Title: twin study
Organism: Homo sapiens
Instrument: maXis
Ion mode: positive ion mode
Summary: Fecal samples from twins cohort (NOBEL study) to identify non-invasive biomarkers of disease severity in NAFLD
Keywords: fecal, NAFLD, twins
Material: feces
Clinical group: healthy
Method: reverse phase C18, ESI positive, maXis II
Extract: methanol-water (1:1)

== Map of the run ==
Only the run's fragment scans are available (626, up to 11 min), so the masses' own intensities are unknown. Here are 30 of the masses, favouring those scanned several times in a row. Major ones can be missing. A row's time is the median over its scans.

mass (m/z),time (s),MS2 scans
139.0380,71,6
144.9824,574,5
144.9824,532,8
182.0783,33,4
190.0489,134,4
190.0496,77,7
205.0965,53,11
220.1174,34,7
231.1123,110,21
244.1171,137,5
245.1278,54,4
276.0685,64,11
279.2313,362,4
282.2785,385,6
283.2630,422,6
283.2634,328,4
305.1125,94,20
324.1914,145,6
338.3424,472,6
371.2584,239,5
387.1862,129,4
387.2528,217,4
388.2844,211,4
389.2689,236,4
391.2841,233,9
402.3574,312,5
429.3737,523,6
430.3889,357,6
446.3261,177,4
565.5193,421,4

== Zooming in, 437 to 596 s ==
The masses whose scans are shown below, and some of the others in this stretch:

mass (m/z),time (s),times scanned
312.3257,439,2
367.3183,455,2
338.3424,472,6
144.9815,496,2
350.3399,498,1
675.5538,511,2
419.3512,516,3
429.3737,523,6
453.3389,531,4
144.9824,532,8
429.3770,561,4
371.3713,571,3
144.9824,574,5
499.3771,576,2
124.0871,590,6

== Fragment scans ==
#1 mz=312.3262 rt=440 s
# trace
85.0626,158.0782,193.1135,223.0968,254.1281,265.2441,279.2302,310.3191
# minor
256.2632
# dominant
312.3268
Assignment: Tentative composition C20H42NO+.

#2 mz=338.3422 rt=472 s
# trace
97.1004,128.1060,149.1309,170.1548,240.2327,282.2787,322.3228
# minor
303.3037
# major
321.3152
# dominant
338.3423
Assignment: Ion C22H44NO+, likely [M+H]+ of C22H43NO; structure open. Confidence 0.96.
Annotated peaks: 97.1004 C7H13+; 128.1060 C7H14NO+; 149.1309 C11H17+; 282.2787 C18H36NO+ (C4H8 lost); 303.3037 C22H39+ (H2O + NH3 lost); 321.3152 C22H41O+ (NH3 lost); 338.3423 C22H44NO+ precursor

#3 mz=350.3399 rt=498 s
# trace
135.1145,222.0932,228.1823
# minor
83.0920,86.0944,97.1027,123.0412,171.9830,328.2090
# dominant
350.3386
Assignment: Tentative composition C23H44NO+. A better scan would help confirm this.

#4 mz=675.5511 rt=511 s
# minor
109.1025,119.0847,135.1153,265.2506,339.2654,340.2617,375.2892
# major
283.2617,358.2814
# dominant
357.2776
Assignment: Ion C42H75O6+, likely [M+H]+ of C42H74O6; structure open. Confidence 0.84.
Structure candidates for C42H74O6 [M+H]+, most likely first: CCCCCCC(O)CCCCCCCCCCC(=O)OC1CCC2(C)C(CCC3C2CC(O)C2(C)C(C(C)CCC(=O)O)CCC32)C1 (in silico): 0.08; CCCCCCC(O)CCCCCCCCCCC(=O)OC1CCC2(C)C(C1)CC(O)C1C2CCC2(C)C(C(C)CCC(=O)O)CCC12 (in silico): 0.06; not listed: 0.86
Annotated peaks: 119.0847 C9H11+; 135.1153 C10H15+; 265.2506 C18H33O+; 283.2617 C18H35O2+; 339.2654 C24H35O+; 357.2776 C24H37O2+; 375.2892 C24H39O3+

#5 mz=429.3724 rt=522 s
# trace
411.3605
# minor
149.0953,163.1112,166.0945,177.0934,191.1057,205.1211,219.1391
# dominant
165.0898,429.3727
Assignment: Ion formula C29H49O2+; adduct and structure open. Confidence 0.99.
Annotated peaks: 149.0953 C10H13O+; 163.1112 C11H15O+; 165.0898 C10H13O2+; 191.1057 C12H15O2+; 205.1211 C13H17O2+; 411.3605 C29H47O+ (H2O lost); 429.3727 C29H49O2+ precursor

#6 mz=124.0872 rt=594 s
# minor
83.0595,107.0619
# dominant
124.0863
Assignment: Ion formula C6H10N3+; adduct and structure open. Confidence 1.00.
Annotated peaks: 83.0595 C4H7N2+ (C2H3N lost); 124.0863 C6H10N3+ precursor

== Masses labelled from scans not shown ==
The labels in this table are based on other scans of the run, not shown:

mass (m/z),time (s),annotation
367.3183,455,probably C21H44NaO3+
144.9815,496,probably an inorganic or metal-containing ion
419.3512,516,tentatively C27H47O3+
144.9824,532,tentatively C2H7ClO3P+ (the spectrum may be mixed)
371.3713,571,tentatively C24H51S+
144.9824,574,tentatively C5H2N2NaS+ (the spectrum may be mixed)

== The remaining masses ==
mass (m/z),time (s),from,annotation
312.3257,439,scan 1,tentatively C20H42NO+
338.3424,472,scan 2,probably C22H43NO [M+H]+
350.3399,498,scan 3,tentatively C23H44NO+
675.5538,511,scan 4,probably C42H74O6 [M+H]+
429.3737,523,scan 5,C29H49O2+
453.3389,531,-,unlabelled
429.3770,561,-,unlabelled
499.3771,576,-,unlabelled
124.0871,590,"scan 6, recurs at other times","C6H10N3+ (perhaps background, or a peak's tail)"